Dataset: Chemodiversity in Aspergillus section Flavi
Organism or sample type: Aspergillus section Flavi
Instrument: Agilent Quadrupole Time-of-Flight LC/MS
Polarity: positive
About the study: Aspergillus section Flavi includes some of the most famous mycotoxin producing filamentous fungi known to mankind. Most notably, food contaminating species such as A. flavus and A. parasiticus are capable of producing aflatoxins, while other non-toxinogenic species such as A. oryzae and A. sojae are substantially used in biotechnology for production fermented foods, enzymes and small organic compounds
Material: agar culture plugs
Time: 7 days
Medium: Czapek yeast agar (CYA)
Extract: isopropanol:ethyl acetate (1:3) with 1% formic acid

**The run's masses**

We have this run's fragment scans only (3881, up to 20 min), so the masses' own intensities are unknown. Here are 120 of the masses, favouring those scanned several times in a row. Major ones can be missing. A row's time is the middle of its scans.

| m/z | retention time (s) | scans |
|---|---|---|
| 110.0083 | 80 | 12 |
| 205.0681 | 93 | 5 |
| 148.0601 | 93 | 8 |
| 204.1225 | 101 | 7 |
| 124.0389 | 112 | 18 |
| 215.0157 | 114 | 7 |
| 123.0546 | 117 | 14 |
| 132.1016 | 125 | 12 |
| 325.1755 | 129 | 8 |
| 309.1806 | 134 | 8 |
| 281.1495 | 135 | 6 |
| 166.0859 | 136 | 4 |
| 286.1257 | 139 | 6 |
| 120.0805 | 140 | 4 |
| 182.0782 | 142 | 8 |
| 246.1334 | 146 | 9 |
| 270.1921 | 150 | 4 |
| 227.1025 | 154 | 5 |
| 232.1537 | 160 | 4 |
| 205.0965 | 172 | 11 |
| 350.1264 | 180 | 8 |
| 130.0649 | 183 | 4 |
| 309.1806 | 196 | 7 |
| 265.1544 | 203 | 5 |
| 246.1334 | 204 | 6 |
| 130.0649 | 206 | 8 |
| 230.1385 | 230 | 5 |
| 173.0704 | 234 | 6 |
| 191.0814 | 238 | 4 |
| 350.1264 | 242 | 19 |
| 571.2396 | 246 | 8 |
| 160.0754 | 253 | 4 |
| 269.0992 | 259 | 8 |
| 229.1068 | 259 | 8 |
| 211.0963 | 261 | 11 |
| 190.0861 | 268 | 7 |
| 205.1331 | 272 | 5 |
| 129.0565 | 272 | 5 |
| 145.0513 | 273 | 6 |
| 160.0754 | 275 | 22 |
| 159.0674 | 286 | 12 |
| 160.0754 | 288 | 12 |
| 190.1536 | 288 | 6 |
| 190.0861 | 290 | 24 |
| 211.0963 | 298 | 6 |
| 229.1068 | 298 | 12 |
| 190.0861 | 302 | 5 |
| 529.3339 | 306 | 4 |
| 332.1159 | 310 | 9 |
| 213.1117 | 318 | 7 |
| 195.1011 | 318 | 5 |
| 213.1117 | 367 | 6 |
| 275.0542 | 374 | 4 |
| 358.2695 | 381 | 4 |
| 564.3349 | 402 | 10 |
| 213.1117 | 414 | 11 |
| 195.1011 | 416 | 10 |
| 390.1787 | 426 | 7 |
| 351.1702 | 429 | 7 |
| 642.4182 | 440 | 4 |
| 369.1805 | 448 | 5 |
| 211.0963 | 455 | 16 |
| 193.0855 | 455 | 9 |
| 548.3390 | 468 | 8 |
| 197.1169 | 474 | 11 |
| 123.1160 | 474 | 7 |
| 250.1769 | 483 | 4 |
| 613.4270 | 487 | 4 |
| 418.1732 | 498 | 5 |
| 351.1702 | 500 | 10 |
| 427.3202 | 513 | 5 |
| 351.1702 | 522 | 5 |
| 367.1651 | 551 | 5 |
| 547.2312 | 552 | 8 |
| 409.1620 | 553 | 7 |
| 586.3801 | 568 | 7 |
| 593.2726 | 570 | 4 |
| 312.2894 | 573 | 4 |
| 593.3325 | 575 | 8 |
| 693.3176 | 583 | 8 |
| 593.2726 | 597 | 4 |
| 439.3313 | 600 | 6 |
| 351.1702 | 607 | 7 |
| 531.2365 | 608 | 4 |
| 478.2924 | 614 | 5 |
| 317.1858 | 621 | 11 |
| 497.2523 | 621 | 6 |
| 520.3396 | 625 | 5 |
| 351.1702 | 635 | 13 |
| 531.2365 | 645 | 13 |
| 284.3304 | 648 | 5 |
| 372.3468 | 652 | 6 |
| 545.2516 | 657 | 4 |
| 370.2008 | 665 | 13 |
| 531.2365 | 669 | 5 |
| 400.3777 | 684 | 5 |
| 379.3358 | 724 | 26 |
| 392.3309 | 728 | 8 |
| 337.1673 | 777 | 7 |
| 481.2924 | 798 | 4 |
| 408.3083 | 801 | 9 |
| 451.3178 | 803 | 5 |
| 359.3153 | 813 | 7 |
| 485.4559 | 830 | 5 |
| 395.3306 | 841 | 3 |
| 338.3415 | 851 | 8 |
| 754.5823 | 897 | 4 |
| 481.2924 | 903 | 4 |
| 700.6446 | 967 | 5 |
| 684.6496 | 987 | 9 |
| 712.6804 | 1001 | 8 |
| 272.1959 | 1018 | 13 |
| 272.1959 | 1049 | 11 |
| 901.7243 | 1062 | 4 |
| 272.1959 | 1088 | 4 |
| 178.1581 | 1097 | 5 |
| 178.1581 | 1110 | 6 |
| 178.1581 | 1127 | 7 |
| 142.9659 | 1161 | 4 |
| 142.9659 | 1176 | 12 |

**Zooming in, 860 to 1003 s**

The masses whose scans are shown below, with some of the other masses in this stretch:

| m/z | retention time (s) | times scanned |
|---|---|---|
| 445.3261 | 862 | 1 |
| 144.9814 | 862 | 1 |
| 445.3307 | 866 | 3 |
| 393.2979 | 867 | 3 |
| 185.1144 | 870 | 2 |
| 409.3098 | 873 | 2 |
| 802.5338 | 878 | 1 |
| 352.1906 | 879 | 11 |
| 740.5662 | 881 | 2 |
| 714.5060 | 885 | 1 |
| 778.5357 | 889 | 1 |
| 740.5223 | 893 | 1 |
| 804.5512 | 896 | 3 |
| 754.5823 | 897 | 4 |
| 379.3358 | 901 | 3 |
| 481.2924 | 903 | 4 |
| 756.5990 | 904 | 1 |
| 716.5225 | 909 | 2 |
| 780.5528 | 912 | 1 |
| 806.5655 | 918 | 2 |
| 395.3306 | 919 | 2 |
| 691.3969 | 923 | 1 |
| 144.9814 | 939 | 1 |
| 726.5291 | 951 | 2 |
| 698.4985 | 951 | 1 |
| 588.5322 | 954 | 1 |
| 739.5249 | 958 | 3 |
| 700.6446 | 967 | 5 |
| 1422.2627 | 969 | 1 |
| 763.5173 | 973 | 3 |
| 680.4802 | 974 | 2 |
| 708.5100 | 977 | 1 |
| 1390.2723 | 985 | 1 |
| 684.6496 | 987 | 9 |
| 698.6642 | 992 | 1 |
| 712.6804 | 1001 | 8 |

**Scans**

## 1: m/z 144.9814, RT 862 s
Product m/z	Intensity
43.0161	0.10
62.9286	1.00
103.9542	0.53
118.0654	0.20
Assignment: Likely inorganic or metal-containing ion. This scan alone may not settle the call.

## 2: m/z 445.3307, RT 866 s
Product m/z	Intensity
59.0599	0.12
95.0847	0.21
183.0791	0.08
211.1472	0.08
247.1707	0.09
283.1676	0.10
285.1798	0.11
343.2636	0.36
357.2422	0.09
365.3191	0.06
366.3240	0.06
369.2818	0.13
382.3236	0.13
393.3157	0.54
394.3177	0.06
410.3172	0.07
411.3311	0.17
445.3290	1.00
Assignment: Best ion formula, uncertain: C28H45O4+.

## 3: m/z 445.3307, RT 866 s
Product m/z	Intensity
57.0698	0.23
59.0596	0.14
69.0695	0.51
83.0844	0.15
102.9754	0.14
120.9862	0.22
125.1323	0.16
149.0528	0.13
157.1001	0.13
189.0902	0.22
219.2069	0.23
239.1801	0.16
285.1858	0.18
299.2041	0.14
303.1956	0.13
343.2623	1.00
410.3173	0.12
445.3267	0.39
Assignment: Best ion formula, uncertain: C28H45O4+.
Peak assignments: m/z 445.3267 C28H45O4+ (precursor) | m/z 410.3173 C28H42O2+• | m/z 343.2623 C23H35O2+ | m/z 303.1956 C19H27O3+ | m/z 285.1858 C19H25O2+ | m/z 239.1801 C18H23+ | m/z 189.0902 C12H13O2+ | m/z 157.1001 C12H13+ | m/z 125.1323 C9H17+ | m/z 83.0844 C6H11+ | m/z 69.0695 C5H9+ | m/z 57.0698 C4H9+

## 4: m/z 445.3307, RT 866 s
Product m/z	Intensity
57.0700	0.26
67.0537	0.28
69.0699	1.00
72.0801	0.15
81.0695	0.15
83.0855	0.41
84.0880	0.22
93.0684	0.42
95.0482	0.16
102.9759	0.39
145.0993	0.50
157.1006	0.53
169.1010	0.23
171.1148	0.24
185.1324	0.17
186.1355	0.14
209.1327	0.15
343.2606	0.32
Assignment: Best ion formula, uncertain: C28H45O4+.
Peak assignments: m/z 343.2606 C23H35O2+ | m/z 209.1327 C16H17+ | m/z 185.1324 C14H17+ | m/z 169.1010 C13H13+ | m/z 157.1006 C12H13+ | m/z 95.0482 C6H7O+ | m/z 83.0855 C6H11+ | m/z 81.0695 C6H9+ | m/z 69.0699 C5H9+ | m/z 67.0537 C5H7+ | m/z 57.0700 C4H9+

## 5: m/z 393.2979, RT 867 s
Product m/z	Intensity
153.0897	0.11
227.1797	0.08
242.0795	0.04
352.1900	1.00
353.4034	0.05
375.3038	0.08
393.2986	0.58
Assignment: Best ion formula, uncertain: C24H41O4+. This scan alone may not settle the call. Some main peaks are unassigned, so the spectrum may be mixed.

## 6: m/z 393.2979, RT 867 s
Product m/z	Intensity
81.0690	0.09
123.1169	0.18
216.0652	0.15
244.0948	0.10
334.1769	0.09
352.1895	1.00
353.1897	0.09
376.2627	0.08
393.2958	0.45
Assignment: Best ion formula, uncertain: C24H41O4+. This scan alone may not settle the call. Some main peaks are unassigned, so the spectrum may be mixed.

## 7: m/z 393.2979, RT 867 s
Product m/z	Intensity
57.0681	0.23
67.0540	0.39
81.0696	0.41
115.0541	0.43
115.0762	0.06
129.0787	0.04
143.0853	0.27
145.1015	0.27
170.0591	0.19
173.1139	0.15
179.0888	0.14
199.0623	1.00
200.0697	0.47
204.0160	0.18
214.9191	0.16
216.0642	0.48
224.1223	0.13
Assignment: Best ion formula, uncertain: C24H41O4+. This scan alone may not settle the call. Some main peaks are unassigned, so the spectrum may be mixed.

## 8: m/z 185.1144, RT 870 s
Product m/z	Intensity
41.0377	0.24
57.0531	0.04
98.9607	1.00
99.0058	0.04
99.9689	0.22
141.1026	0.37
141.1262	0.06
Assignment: Likely inorganic or metal-containing ion. This scan alone may not settle the call.

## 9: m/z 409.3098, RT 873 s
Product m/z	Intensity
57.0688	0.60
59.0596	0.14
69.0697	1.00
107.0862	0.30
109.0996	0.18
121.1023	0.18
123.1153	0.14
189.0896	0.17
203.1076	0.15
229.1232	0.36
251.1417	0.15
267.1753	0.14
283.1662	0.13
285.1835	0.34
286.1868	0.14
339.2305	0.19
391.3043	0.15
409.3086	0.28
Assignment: Best ion formula, uncertain: C28H41O2+.
Peak assignments: m/z 409.3086 C28H41O2+ (precursor) | m/z 339.2305 C23H31O2+ (loss of C5H10) | m/z 285.1835 C19H25O2+ | m/z 267.1753 C19H23O+ | m/z 251.1417 C18H19O+ | m/z 229.1232 C15H17O2+ | m/z 203.1076 C13H15O2+ | m/z 189.0896 C12H13O2+ | m/z 107.0862 C8H11+ | m/z 69.0697 C5H9+ | m/z 57.0688 C4H9+

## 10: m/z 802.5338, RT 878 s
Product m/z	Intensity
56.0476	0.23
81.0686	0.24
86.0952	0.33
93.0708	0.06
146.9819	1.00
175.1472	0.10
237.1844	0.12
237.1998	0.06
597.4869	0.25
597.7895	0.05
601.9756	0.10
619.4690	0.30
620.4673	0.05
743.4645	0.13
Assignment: Probably PC 36:5, C44H78NO8P, as [M+Na]+.
Peak assignments: m/z 743.4645 C41H69NaO8P+ (loss of C3H9N) | m/z 237.1844 C15H25O2+ | m/z 175.1472 C13H19+ | m/z 146.9819 C2H5NaO4P+ | m/z 93.0708 C7H9+ | m/z 86.0952 C5H12N+ | m/z 81.0686 C6H9+

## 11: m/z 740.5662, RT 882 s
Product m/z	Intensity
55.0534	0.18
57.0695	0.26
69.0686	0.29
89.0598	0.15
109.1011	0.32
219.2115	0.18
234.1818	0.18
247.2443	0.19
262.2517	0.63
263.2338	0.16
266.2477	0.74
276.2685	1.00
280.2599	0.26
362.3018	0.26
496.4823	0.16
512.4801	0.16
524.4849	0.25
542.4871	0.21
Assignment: A weak lead: HexCer 36:3;O3, C42H77NO9, [M+H]+.
Peak assignments: m/z 512.4801 C35H62NO+ | m/z 276.2685 C19H34N+ | m/z 266.2477 C17H32NO+ | m/z 262.2517 C18H32N+ | m/z 219.2115 C16H27+ | m/z 109.1011 C8H13+ | m/z 57.0695 C4H9+ | m/z 55.0534 C4H7+

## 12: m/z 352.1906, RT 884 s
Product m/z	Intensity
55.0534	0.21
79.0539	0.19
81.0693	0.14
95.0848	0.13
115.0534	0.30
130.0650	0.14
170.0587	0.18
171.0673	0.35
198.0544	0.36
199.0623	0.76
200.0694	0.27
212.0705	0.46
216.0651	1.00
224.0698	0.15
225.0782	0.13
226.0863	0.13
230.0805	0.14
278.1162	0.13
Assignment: Best ion formula, uncertain: C22H26NO3+.
Peak assignments: m/z 278.1162 C18H16NO2+ (loss of C4H10O) | m/z 230.0805 C13H12NO3+ | m/z 226.0863 C14H12NO2+ | m/z 225.0782 C14H11NO2+• | m/z 224.0698 C14H10NO2+ | m/z 216.0651 C12H10NO3+ | m/z 212.0705 C13H10NO2+ | m/z 200.0694 C12H10NO2+ | m/z 199.0623 C12H9NO2+• | m/z 198.0544 C12H8NO2+ | m/z 171.0673 C11H9NO+• | m/z 170.0587 C11H8NO+ | m/z 130.0650 C9H8N+ | m/z 115.0534 C9H7+ | m/z 95.0848 C7H11+ | m/z 81.0693 C6H9+ | m/z 79.0539 C6H7+ | m/z 55.0534 C4H7+

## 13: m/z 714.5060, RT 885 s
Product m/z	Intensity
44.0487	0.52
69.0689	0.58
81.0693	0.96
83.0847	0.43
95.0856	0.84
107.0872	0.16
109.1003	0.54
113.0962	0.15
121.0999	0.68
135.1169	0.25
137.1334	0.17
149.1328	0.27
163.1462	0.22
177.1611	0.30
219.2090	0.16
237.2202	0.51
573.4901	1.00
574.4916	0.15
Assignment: [M+H]+ of PE 34:3, C39H72NO8P (rule-based lipid annotation). Sum composition; the individual chains are not resolved.
Peak assignments: m/z 573.4901 C37H65O4+ | m/z 237.2202 C16H29O+ | m/z 219.2090 C16H27+ | m/z 149.1328 C11H17+ | m/z 135.1169 C10H15+ | m/z 121.0999 C9H13+ | m/z 113.0962 C7H13O+ | m/z 109.1003 C8H13+ | m/z 95.0856 C7H11+ | m/z 83.0847 C6H11+ | m/z 81.0693 C6H9+ | m/z 69.0689 C5H9+ | m/z 44.0487 C2H6N+

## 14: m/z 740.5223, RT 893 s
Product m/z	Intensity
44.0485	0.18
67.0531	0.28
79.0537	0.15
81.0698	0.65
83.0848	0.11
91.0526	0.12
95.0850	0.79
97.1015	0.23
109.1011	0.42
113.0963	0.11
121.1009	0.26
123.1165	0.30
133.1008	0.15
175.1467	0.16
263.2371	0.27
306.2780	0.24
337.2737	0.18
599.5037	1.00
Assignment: Level 3: PE 36:4 | C41H74NO8P | [M+H]+.
Peak assignments: m/z 599.5037 C39H67O4+ | m/z 337.2737 C21H37O3+ | m/z 306.2780 C20H36NO+ | m/z 263.2371 C18H31O+ | m/z 175.1467 C13H19+ | m/z 133.1008 C10H13+ | m/z 123.1165 C9H15+ | m/z 121.1009 C9H13+ | m/z 113.0963 C7H13O+ | m/z 109.1011 C8H13+ | m/z 97.1015 C7H13+ | m/z 95.0850 C7H11+ | m/z 83.0848 C6H11+ | m/z 81.0698 C6H9+ | m/z 79.0537 C6H7+ | m/z 67.0531 C5H7+ | m/z 44.0485 C2H6N+

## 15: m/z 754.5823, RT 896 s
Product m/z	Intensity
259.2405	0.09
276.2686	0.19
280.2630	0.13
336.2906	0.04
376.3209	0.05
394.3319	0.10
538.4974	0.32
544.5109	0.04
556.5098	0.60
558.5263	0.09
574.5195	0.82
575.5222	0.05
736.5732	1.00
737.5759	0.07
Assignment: Lipid HexCer 37:3;O3 (C43H79NO9, [M+H]+); chains and positions are not fixed.
Peak assignments: m/z 736.5732 C43H78NO8+ (loss of H2O) | m/z 574.5195 C37H68NO3+ | m/z 558.5263 C37H68NO2+ | m/z 556.5098 C37H66NO2+ | m/z 544.5109 C36H66NO2+ | m/z 394.3319 C24H44NO3+ | m/z 376.3209 C24H42NO2+ | m/z 336.2906 C21H38NO2+ | m/z 280.2630 C18H34NO+ | m/z 276.2686 C19H34N+ | m/z 259.2405 C19H31+

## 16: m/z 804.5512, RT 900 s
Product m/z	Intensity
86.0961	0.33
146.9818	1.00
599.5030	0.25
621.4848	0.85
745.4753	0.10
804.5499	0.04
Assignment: Ion C44H80NNaO8P+, likely [M+Na]+ of C44H80NO8P; structure open.
Peak assignments: m/z 804.5499 C44H80NNaO8P+ (precursor) | m/z 745.4753 C41H71NaO8P+ (loss of C3H9N) | m/z 146.9818 C2H5NaO4P+ | m/z 86.0961 C5H12N+

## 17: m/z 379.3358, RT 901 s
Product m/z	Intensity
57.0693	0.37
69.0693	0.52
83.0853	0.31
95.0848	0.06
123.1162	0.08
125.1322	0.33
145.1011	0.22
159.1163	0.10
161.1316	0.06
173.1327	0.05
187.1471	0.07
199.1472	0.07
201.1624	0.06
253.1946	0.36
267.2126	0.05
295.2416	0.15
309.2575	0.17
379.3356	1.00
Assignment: The ion is C28H43+.
Peak assignments: m/z 379.3356 C28H43+ (precursor) | m/z 309.2575 C23H33+ (loss of C5H10) | m/z 295.2416 C22H31+ (loss of C6H12) | m/z 253.1946 C19H25+ | m/z 201.1624 C15H21+ | m/z 199.1472 C15H19+ | m/z 187.1471 C14H19+ | m/z 173.1327 C13H17+ | m/z 161.1316 C12H17+ | m/z 159.1163 C12H15+ | m/z 145.1011 C11H13+ | m/z 125.1322 C9H17+ | m/z 123.1162 C9H15+ | m/z 95.0848 C7H11+ | m/z 83.0853 C6H11+ | m/z 69.0693 C5H9+ | m/z 57.0693 C4H9+
Structure candidates, most likely first: Ergosterol, CC(C)C(C)C=CC(C)C1CCC2C3=CC=C4CC(O)CCC4(C)C3CCC21C as [M+H-H2O]+ (26%) | CC(C)C(C)C=CC(C)C1CCC2C3C(O)C=C4CC(O)CCC4(C)C3CCC12C as [M+H-2H2O]+ (8%) | CC1=C(C=CC2=CCCC3(C)C2CCC3C(C)C=CC(C)C(C)C)CC(O)CC1 as [M+H-H2O]+ (4%) | ergosta-7,22-diene-3beta,6beta-diol, CC(C)C(C)C=CC(C)C1CCC2C3=CC(O)C4CC(O)CCC4(C)C3CCC21C as [M+H-2H2O]+ (3%) | other (59%)

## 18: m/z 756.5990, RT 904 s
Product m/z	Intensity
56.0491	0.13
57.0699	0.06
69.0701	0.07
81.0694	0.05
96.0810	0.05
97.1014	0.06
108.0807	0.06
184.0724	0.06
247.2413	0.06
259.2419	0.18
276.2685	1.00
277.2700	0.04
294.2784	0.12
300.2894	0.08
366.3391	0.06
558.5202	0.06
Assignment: Ion C43H82NO9+, likely [M+H]+ of C43H81NO9; structure open. Likely class: Sphingolipids.
Peak assignments: m/z 300.2894 C18H38NO2+ | m/z 294.2784 C19H36NO+ | m/z 276.2685 C19H34N+ | m/z 259.2419 C19H31+ | m/z 247.2413 C18H31+ | m/z 108.0807 C7H10N+ | m/z 97.1014 C7H13+ | m/z 96.0810 C6H10N+ | m/z 81.0694 C6H9+ | m/z 69.0701 C5H9+ | m/z 57.0699 C4H9+ | m/z 56.0491 C3H6N+

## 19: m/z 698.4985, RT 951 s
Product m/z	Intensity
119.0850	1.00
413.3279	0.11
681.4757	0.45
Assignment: Ion C42H68NO7+, likely [M+NH4]+ of C42H64O7; structure open.
Peak assignments: m/z 681.4757 C42H65O7+ (loss of NH3) | m/z 119.0850 C9H11+
Structure candidates for C42H64O7 [M+NH4]+, most likely first: CCCCCCCCCCCCCCCCCC(=O)OCC(O)C1OC(c2ccc(C)c(C)c2)OC2COC(c3ccc(C)c(C)c3)OC21 (33%) | other (67%)

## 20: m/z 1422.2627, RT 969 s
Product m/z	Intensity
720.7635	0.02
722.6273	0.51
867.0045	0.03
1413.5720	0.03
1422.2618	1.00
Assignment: The ion is C84H170N2NaO12+. Another ion of the same compound would help confirm this.

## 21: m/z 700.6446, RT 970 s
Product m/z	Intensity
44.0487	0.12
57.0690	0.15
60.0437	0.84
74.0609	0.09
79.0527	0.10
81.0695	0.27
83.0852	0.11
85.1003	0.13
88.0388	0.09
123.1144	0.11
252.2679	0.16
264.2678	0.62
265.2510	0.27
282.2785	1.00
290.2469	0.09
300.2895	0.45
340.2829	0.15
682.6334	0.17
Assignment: The ion is C42H86NO6+.
Peak assignments: m/z 682.6334 C42H84NO5+ (loss of H2O) | m/z 340.2829 C20H38NO3+ | m/z 300.2895 C18H38NO2+ | m/z 290.2469 C19H32NO+ | m/z 282.2785 C18H36NO+ | m/z 265.2510 C18H33O+ | m/z 264.2678 C18H34N+ | m/z 252.2679 C17H34N+ | m/z 88.0388 C3H6NO2+ | m/z 85.1003 C6H13+ | m/z 83.0852 C6H11+ | m/z 81.0695 C6H9+ | m/z 74.0609 C3H8NO+ | m/z 60.0437 C2H6NO+ | m/z 57.0690 C4H9+ | m/z 44.0487 C2H6N+

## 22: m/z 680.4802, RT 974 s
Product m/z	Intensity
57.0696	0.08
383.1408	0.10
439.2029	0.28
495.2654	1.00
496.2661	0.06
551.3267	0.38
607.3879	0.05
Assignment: Best ion formula, uncertain: C42H67NO4P+.
Peak assignments: m/z 607.3879 C38H56O4P+ (loss of C4H11N) | m/z 551.3267 C34H48O4P+ | m/z 495.2654 C30H40O4P+ | m/z 439.2029 C26H32O4P+ | m/z 383.1408 C22H24O4P+ | m/z 57.0696 C4H9+

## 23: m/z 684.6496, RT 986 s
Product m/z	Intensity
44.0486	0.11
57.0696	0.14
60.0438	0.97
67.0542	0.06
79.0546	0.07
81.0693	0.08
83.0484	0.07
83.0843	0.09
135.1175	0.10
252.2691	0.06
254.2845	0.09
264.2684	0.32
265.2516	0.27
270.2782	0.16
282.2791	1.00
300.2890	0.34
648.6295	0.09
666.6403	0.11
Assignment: The ion is C42H86NO5+.
Peak assignments: m/z 666.6403 C42H84NO4+ (loss of H2O) | m/z 648.6295 C42H82NO3+ (loss of 2 H2O) | m/z 300.2890 C18H38NO2+ | m/z 282.2791 C18H36NO+ | m/z 270.2782 C17H36NO+ | m/z 265.2516 C18H33O+ | m/z 264.2684 C18H34N+ | m/z 254.2845 C17H36N+ | m/z 252.2691 C17H34N+ | m/z 135.1175 C10H15+ | m/z 83.0843 C6H11+ | m/z 83.0484 C5H7O+ | m/z 81.0693 C6H9+ | m/z 79.0546 C6H7+ | m/z 67.0542 C5H7+ | m/z 60.0438 C2H6NO+ | m/z 57.0696 C4H9+ | m/z 44.0486 C2H6N+

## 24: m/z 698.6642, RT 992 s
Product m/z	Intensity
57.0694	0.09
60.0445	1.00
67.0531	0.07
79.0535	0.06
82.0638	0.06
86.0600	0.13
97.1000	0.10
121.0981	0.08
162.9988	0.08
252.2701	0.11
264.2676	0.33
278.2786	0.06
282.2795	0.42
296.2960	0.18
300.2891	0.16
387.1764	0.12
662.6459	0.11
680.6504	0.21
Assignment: The ion is C43H88NO5+. Likely class: Sphingolipids.
Peak assignments: m/z 680.6504 C43H86NO4+ (loss of H2O) | m/z 662.6459 C43H84NO3+ (loss of 2 H2O) | m/z 300.2891 C18H38NO2+ | m/z 296.2960 C19H38NO+ | m/z 282.2795 C18H36NO+ | m/z 264.2676 C18H34N+ | m/z 97.1000 C7H13+ | m/z 86.0600 C4H8NO+ | m/z 79.0535 C6H7+ | m/z 67.0531 C5H7+ | m/z 60.0445 C2H6NO+ | m/z 57.0694 C4H9+

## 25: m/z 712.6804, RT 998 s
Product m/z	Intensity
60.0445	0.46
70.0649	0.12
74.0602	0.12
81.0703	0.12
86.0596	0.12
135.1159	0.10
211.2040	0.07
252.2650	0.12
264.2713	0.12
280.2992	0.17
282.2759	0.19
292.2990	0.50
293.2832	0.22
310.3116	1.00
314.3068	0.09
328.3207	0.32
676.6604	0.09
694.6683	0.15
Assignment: The ion is C44H90NO5+.
Peak assignments: m/z 694.6683 C44H88NO4+ (loss of H2O) | m/z 676.6604 C44H86NO3+ (loss of 2 H2O) | m/z 328.3207 C20H42NO2+ | m/z 314.3068 C19H40NO2+ | m/z 310.3116 C20H40NO+ | m/z 293.2832 C20H37O+ | m/z 292.2990 C20H38N+ | m/z 280.2992 C19H38N+ | m/z 211.2040 C14H27O+ | m/z 135.1159 C10H15+ | m/z 86.0596 C4H8NO+ | m/z 81.0703 C6H9+ | m/z 74.0602 C3H8NO+ | m/z 70.0649 C4H8N+ | m/z 60.0445 C2H6NO+

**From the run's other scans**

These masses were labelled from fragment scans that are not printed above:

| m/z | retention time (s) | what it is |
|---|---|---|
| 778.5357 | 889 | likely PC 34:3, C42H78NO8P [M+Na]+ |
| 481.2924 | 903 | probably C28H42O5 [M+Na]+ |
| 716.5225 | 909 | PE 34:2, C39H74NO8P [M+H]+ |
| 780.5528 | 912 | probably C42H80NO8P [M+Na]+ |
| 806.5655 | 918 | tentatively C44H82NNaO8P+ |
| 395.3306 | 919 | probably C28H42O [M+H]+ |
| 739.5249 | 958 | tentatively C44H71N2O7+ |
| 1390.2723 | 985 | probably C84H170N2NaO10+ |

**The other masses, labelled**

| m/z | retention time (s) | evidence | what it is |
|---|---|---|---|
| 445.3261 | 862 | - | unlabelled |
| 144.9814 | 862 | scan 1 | probably an inorganic or metal-containing ion |
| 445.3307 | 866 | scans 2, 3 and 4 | tentatively C28H45O4+ |
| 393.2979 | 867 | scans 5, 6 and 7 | tentatively C24H41O4+ (the spectrum may be mixed) |
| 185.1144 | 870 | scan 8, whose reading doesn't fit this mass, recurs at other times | unlabelled (perhaps background, or a peak's tail) |
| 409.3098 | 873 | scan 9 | tentatively C28H41O2+ |
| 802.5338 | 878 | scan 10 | likely PC 36:5, C44H78NO8P [M+Na]+ |
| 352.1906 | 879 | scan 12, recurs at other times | tentatively C22H26NO3+ (perhaps background, or a peak's tail) |
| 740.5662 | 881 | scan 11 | tentatively HexCer 36:3;O3, C42H77NO9 [M+H]+ |
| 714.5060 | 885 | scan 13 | PE 34:3, C39H72NO8P [M+H]+ |
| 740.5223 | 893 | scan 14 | PE 36:4, C41H74NO8P [M+H]+ |
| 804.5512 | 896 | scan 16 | probably C44H80NO8P [M+Na]+ |
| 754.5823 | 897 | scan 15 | HexCer 37:3;O3, C43H79NO9 [M+H]+ |
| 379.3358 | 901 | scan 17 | C28H43+ |
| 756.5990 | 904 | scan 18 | probably C43H81NO9 [M+H]+ |
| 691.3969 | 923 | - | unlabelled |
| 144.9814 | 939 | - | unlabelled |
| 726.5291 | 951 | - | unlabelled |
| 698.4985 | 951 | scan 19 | probably C42H64O7 [M+NH4]+ |
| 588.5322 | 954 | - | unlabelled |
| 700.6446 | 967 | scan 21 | C42H86NO6+ |
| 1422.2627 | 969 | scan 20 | probably C84H170N2NaO12+ |
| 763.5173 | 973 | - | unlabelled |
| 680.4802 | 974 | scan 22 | tentatively C42H67NO4P+ |
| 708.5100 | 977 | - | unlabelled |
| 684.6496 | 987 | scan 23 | C42H86NO5+ |
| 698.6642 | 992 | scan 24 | C43H88NO5+ |
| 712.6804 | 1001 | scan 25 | C44H90NO5+ |